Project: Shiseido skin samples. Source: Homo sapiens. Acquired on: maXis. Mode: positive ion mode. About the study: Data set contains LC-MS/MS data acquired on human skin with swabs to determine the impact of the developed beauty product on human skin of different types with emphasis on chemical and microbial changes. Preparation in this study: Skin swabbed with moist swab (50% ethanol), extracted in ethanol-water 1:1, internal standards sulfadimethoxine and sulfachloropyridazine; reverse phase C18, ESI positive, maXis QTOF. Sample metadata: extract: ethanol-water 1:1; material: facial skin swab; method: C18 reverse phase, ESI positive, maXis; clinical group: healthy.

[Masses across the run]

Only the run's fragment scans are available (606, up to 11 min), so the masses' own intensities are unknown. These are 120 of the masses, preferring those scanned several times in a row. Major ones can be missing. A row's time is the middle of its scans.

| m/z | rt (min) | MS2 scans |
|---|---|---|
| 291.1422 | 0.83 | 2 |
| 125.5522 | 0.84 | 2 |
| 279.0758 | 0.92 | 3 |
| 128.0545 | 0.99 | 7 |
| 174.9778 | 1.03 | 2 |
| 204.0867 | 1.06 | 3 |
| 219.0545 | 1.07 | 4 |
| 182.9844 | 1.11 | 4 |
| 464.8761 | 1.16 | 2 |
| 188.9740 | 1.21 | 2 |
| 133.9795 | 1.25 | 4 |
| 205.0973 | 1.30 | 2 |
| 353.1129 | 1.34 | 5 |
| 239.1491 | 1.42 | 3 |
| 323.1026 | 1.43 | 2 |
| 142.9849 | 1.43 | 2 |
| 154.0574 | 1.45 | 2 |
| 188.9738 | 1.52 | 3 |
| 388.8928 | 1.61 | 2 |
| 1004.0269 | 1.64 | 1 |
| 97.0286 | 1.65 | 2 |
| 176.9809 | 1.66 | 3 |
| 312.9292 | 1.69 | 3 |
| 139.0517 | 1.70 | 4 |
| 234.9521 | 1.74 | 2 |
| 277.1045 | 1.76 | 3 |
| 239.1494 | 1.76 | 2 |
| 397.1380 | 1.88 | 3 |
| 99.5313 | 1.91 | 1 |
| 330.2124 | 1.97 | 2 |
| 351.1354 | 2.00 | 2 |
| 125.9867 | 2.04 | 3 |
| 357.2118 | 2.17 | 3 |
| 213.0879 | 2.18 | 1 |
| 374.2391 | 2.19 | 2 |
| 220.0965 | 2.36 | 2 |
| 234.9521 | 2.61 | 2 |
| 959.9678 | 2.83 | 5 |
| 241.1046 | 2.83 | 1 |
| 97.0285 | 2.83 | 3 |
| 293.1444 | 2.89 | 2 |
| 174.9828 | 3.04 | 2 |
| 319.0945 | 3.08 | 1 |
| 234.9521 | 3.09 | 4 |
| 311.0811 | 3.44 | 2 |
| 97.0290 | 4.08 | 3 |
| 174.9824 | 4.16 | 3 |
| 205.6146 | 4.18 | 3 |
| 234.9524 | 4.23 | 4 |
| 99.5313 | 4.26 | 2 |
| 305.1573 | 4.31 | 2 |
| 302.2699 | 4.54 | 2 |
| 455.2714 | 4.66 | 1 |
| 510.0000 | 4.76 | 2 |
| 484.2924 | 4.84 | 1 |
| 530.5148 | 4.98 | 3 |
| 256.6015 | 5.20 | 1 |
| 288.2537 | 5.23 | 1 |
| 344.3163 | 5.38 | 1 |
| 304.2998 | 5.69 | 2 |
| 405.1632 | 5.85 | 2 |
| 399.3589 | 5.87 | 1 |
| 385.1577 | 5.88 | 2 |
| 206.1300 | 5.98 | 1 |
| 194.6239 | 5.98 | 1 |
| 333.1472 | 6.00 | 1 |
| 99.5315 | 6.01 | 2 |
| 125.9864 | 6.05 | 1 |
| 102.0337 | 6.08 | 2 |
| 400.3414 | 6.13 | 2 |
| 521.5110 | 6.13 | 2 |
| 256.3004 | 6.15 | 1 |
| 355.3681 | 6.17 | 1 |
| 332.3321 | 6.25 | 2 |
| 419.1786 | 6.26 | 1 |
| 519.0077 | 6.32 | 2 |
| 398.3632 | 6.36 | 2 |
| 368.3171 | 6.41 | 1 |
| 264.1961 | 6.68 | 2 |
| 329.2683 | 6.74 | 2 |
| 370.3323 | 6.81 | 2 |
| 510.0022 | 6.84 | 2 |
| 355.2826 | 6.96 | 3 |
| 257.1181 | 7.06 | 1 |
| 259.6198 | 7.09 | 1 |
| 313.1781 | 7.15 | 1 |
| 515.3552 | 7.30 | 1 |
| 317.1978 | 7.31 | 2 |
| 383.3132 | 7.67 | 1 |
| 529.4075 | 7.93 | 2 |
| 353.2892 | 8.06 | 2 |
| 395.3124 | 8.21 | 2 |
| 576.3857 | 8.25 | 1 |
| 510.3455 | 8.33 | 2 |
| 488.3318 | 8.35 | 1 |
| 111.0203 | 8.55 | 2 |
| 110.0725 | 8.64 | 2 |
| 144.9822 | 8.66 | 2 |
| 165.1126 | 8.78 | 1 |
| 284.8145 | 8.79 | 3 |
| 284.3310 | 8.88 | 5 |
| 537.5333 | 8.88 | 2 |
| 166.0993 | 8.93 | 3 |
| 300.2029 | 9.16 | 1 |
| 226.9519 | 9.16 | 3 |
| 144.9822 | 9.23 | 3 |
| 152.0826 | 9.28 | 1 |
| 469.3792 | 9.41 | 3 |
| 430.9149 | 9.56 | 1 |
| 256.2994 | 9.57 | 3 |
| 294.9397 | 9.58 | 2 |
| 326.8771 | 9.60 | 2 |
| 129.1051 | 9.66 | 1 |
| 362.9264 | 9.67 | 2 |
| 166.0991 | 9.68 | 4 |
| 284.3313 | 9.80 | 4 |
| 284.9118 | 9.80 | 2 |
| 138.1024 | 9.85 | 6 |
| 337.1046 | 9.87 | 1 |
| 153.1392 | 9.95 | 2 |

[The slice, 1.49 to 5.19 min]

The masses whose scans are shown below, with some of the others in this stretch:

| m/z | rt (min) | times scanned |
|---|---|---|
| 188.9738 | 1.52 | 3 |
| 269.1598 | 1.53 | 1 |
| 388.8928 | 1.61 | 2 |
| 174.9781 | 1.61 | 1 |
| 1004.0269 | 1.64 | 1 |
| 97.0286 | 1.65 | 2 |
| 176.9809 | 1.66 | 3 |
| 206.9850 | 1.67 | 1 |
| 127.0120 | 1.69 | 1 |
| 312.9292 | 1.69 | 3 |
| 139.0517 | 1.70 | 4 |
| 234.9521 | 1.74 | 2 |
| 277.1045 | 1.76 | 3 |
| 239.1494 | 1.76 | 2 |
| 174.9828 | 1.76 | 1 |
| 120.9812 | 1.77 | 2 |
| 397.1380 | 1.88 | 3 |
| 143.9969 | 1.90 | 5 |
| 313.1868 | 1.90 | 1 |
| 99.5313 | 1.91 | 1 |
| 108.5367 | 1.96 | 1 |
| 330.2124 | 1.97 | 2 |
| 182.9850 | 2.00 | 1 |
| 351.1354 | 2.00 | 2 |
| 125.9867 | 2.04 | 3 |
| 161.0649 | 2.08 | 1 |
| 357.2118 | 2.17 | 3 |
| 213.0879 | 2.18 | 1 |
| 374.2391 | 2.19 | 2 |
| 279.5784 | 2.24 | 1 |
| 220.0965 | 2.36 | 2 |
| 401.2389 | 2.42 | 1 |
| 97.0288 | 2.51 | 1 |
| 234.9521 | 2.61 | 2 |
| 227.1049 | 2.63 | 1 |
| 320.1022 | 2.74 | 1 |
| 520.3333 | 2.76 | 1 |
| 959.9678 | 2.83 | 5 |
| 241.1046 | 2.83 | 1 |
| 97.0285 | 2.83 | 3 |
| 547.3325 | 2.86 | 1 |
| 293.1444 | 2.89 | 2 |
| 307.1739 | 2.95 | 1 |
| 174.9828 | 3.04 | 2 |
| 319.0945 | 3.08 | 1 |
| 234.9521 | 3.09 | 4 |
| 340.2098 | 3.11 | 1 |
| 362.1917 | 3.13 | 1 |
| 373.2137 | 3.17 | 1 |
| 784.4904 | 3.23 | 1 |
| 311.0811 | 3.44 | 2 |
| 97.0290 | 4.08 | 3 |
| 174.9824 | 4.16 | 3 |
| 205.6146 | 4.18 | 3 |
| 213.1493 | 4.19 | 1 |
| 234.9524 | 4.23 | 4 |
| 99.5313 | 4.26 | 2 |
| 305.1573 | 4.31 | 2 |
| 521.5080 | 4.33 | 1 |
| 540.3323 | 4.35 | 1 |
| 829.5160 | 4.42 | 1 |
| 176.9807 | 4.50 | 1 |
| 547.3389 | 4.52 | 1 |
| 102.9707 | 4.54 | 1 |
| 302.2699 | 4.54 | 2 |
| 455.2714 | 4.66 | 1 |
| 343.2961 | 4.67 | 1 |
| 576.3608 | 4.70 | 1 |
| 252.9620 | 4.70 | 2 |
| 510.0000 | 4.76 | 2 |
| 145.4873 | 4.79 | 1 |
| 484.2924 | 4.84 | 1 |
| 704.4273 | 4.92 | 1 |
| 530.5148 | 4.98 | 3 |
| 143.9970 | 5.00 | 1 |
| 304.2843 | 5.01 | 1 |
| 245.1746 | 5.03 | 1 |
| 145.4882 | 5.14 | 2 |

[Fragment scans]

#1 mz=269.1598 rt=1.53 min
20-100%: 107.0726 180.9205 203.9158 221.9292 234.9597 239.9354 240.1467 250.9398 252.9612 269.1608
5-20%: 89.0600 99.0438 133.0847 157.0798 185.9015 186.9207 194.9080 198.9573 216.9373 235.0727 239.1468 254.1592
Tentative composition C11H25O7+. A better scan would help confirm this. Some main peaks are unassigned, so the spectrum may be mixed.

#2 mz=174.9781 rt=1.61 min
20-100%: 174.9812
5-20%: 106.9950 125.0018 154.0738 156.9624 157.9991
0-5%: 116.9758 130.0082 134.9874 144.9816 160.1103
Reads as inorganic or metal-containing ion. A better scan would help confirm this.

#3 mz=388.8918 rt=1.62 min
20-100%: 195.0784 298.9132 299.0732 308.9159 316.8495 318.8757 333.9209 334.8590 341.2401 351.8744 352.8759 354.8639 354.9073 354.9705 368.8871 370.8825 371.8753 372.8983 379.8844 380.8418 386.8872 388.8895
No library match. Formula: undetermined. Precursor loses H2O to 370.8825, HF to 368.8871, H2S to 354.9073, 3 H2O to 334.8590.

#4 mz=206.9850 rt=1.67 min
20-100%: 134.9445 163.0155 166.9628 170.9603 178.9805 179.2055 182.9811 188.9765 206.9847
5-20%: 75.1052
Reads as inorganic or metal-containing ion. A better scan would help confirm this.

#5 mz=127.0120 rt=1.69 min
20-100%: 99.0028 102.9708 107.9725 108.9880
Reads as inorganic or metal-containing ion.

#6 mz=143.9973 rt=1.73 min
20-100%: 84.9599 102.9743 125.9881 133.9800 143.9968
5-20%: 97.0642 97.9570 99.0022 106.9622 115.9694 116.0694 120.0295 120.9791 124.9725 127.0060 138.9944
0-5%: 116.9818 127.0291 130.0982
Reads as inorganic or metal-containing ion.

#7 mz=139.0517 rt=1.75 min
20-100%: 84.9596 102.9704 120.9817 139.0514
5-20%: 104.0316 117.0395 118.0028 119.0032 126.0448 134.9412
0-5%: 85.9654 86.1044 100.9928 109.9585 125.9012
Reads as inorganic or metal-containing ion.

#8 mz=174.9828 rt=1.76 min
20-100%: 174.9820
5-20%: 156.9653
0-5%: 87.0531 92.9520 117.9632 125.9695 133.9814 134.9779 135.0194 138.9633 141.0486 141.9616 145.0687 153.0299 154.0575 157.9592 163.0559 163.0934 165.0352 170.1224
Reads as inorganic or metal-containing ion. A better scan would help confirm this.

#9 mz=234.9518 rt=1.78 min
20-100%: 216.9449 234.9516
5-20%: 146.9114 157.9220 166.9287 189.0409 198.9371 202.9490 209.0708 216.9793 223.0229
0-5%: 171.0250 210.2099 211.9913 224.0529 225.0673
Reads as inorganic or metal-containing ion. A better scan would help confirm this.

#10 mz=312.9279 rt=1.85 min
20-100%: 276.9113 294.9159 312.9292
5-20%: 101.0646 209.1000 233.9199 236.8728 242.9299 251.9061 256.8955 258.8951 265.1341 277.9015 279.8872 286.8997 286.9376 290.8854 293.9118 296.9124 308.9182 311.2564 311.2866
Reads as inorganic or metal-containing ion. A better scan would help confirm this.

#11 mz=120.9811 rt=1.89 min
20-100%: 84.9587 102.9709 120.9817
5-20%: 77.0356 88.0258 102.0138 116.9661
Reads as inorganic or metal-containing ion. A better scan would help confirm this.

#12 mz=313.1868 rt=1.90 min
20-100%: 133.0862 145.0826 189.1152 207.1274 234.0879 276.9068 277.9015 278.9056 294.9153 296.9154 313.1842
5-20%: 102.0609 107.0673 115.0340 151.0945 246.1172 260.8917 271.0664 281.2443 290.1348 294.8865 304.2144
Tentative composition C13H29O8+. A better scan would help confirm this. Some main peaks are unassigned, so the spectrum may be mixed.

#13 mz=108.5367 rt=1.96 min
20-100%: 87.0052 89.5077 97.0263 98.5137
Reads as inorganic or metal-containing ion. A better scan would help confirm this.

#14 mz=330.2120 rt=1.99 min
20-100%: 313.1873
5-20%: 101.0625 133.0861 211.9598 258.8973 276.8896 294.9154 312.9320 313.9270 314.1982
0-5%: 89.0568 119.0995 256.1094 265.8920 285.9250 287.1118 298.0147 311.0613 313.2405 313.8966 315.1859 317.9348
Tentative composition C13H32NO8+. This ion alone may not settle the call.
Peaks: m/z 313.1873 C13H29O8+; m/z 133.0861 C6H13O3+

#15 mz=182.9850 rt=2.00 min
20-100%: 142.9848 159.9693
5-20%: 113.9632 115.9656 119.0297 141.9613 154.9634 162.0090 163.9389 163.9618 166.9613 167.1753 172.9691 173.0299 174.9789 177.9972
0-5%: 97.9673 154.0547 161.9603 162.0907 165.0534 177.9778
Reads as inorganic or metal-containing ion. A better scan would help confirm this.

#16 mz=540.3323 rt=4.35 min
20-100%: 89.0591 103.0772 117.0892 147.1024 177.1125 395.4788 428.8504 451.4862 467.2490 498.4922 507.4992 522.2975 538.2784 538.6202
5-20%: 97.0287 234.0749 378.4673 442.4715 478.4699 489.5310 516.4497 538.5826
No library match. Formula: undetermined.

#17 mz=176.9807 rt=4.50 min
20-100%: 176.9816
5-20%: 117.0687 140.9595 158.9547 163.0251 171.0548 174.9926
Reads as inorganic or metal-containing ion. A better scan would help confirm this.

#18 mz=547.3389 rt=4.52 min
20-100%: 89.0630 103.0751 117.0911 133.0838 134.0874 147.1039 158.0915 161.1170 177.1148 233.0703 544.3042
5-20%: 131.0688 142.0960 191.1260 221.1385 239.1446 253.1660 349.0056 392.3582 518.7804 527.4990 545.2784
Tentative composition C24H51O13+. A better scan would help confirm this. Some main peaks are unassigned, so the spectrum may be mixed.

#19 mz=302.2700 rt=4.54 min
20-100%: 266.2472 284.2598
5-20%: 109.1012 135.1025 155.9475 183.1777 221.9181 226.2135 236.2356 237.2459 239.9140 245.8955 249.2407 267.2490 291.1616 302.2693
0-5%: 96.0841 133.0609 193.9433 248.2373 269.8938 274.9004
Ion C17H36NO3+, likely [M+H]+ of C17H35NO3; structure open. A better scan would help confirm this.
Peaks: m/z 302.2693 C17H36NO3+ precursor; m/z 284.2598 C17H34NO2+; m/z 266.2472 C17H32NO+; m/z 248.2373 C17H30N+; m/z 236.2356 C16H30N+; m/z 135.1025 C6H15O3+; m/z 109.1012 C8H13+

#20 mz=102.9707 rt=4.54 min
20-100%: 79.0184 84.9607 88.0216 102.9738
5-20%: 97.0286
Reads as inorganic or metal-containing ion. A better scan would help confirm this.

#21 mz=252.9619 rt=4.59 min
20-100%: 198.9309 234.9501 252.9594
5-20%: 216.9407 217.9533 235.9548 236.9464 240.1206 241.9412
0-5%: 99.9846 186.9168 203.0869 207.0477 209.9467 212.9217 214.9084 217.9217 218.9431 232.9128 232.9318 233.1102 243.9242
Reads as inorganic or metal-containing ion.

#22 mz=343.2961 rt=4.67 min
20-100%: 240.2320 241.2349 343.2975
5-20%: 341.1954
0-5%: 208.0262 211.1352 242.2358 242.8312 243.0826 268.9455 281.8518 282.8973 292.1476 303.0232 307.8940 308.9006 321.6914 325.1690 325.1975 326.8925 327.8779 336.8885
Tentative composition C19H39N2O3+.
Peaks: m/z 343.2975 C19H39N2O3+ precursor; m/z 240.2320 C15H30NO+

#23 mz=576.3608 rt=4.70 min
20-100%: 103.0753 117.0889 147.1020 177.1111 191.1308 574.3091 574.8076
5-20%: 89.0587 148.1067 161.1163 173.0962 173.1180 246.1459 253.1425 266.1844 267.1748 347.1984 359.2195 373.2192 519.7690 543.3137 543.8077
Ion formula C25H54NO13+; adduct and structure open. A better scan would help confirm this.
Peaks: m/z 267.1748 C19H23O+; m/z 253.1425 C14H21O4+; m/z 177.1111 C8H17O4+; m/z 173.1180 C9H17O3+; m/z 173.0962 C12H13O+; m/z 161.1163 C8H17O3+; m/z 147.1020 C7H15O3+; m/z 103.0753 C5H11O2+; m/z 89.0587 C4H9O2+

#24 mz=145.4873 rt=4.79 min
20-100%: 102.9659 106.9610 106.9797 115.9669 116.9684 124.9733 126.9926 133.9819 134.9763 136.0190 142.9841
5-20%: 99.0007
Reads as inorganic or metal-containing ion.

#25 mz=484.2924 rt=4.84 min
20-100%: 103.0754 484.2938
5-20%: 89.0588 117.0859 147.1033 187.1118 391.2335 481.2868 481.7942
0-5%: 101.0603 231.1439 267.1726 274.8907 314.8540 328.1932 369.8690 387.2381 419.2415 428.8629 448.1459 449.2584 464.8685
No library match. Formula: undetermined. Precursor loses H2O + NH3 to 449.2584.

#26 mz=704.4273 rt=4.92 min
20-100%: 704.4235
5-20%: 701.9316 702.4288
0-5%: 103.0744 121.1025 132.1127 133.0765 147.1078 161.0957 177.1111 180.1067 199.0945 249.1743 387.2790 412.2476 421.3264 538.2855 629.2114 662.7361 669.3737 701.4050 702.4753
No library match. Formula: undetermined.

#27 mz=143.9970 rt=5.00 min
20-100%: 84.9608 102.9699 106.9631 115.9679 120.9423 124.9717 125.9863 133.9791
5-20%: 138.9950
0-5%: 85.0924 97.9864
Reads as inorganic or metal-containing ion.

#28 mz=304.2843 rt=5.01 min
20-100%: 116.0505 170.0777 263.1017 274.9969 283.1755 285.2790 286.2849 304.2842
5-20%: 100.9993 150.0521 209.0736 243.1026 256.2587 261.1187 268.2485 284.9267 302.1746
Tentative composition C17H38NO3+. A better scan would help confirm this. Some main peaks are unassigned, so the spectrum may be mixed.

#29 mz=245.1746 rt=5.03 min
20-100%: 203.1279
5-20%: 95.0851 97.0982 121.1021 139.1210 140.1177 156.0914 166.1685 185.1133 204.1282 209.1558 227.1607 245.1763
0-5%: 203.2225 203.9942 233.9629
Ion C13H25O4+, likely [M+H]+ of C13H24O4; structure open. A better scan would help confirm this.
Peaks: m/z 245.1763 C13H25O4+ precursor; m/z 209.1558 C13H21O2+; m/z 203.1279 C10H19O4+; m/z 121.1021 C9H13+; m/z 95.0851 C7H11+

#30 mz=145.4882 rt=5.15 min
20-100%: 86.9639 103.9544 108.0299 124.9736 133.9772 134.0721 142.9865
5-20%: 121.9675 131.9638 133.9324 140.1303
Reads as inorganic or metal-containing ion. A better scan would help confirm this.

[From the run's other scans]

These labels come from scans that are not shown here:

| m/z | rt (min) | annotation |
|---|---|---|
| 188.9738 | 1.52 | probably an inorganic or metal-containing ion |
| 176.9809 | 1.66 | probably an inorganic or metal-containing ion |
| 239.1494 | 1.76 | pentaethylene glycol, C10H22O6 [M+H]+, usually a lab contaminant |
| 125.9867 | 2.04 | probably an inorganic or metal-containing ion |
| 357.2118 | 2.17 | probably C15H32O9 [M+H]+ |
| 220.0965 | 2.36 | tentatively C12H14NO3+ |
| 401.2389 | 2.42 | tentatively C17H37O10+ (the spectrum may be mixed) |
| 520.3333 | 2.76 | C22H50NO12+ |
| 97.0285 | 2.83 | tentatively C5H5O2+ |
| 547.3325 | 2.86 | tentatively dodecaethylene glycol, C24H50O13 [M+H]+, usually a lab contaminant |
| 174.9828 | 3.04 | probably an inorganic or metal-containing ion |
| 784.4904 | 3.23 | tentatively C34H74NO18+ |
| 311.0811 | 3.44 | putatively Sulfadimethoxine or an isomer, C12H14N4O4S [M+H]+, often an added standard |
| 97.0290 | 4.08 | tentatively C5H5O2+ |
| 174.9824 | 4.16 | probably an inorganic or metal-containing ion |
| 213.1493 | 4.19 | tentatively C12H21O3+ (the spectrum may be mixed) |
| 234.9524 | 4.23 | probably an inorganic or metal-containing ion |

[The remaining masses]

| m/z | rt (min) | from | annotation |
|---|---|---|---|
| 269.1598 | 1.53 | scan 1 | tentatively C11H25O7+ (the spectrum may be mixed) |
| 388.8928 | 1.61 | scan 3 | unknown |
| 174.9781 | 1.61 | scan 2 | probably an inorganic or metal-containing ion |
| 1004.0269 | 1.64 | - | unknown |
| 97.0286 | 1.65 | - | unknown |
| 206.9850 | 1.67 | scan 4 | probably an inorganic or metal-containing ion |
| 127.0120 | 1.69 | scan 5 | probably an inorganic or metal-containing ion |
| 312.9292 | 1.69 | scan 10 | probably an inorganic or metal-containing ion |
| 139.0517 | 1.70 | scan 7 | probably an inorganic or metal-containing ion |
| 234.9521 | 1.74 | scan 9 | probably an inorganic or metal-containing ion |
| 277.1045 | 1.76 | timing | probably [M+K]+ of the molecule that gives 239.1494 (pentaethylene glycol), usually a lab contaminant |
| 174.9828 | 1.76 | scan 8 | probably an inorganic or metal-containing ion |
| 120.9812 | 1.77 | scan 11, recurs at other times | probably an inorganic or metal-containing ion (perhaps background, or a peak's tail) |
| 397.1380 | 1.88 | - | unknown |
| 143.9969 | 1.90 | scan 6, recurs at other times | probably an inorganic or metal-containing ion (perhaps background, or a peak's tail) |
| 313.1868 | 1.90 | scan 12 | tentatively C13H29O8+ (the spectrum may be mixed) |
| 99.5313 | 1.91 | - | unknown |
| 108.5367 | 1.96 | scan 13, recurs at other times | probably an inorganic or metal-containing ion (perhaps background, or a peak's tail) |
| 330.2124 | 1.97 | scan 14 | tentatively C13H32NO8+ |
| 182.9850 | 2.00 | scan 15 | probably an inorganic or metal-containing ion |
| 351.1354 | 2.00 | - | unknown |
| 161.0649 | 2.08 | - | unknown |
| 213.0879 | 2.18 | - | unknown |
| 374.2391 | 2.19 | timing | probably [M+NH4]+ of the molecule that gives 357.2118 (C15H32O9) |
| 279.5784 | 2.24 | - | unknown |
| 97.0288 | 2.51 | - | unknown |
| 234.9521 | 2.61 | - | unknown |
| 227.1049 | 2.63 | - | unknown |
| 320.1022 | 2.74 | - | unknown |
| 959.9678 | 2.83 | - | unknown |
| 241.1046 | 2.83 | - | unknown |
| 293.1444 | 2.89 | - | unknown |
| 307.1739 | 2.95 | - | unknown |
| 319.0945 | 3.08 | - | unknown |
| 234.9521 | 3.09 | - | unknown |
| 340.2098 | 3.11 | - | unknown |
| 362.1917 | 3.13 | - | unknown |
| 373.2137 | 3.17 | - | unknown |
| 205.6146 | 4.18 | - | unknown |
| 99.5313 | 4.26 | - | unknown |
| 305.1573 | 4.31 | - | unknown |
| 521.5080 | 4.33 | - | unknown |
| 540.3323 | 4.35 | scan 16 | unknown |
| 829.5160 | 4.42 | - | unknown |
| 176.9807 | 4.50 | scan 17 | probably an inorganic or metal-containing ion |
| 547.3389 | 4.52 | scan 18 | tentatively C24H51O13+ (the spectrum may be mixed) |
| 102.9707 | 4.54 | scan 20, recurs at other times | probably an inorganic or metal-containing ion (perhaps background, or a peak's tail) |
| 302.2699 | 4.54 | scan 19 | probably C17H35NO3 [M+H]+ |
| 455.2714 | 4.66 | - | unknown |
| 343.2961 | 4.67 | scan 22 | tentatively C19H39N2O3+ |
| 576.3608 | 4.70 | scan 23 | probably C25H54NO13+ |
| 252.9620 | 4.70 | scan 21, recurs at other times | probably an inorganic or metal-containing ion (perhaps background, or a peak's tail) |
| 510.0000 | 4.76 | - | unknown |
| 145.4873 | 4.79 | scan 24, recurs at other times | probably an inorganic or metal-containing ion (perhaps background, or a peak's tail) |
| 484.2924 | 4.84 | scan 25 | unknown |
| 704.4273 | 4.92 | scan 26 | unknown |
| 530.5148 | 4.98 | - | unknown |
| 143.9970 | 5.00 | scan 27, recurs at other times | probably an inorganic or metal-containing ion (perhaps background, or a peak's tail) |
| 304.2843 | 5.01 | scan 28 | tentatively C17H38NO3+ (the spectrum may be mixed) |
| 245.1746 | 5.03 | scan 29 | probably C13H24O4 [M+H]+ |
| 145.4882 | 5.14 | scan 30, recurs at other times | probably an inorganic or metal-containing ion (perhaps background, or a peak's tail) |

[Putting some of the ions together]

- At 1.76 min, 2 masses probably come from one molecule, pentaethylene glycol (C10H22O6), usually a lab contaminant: 239.1494 [M+H]+ and 277.1045 [M+K]+.
- At 2.17 min, 2 masses probably come from one molecule, C15H32O9: 357.2118 [M+H]+ and 374.2391 [M+NH4]+.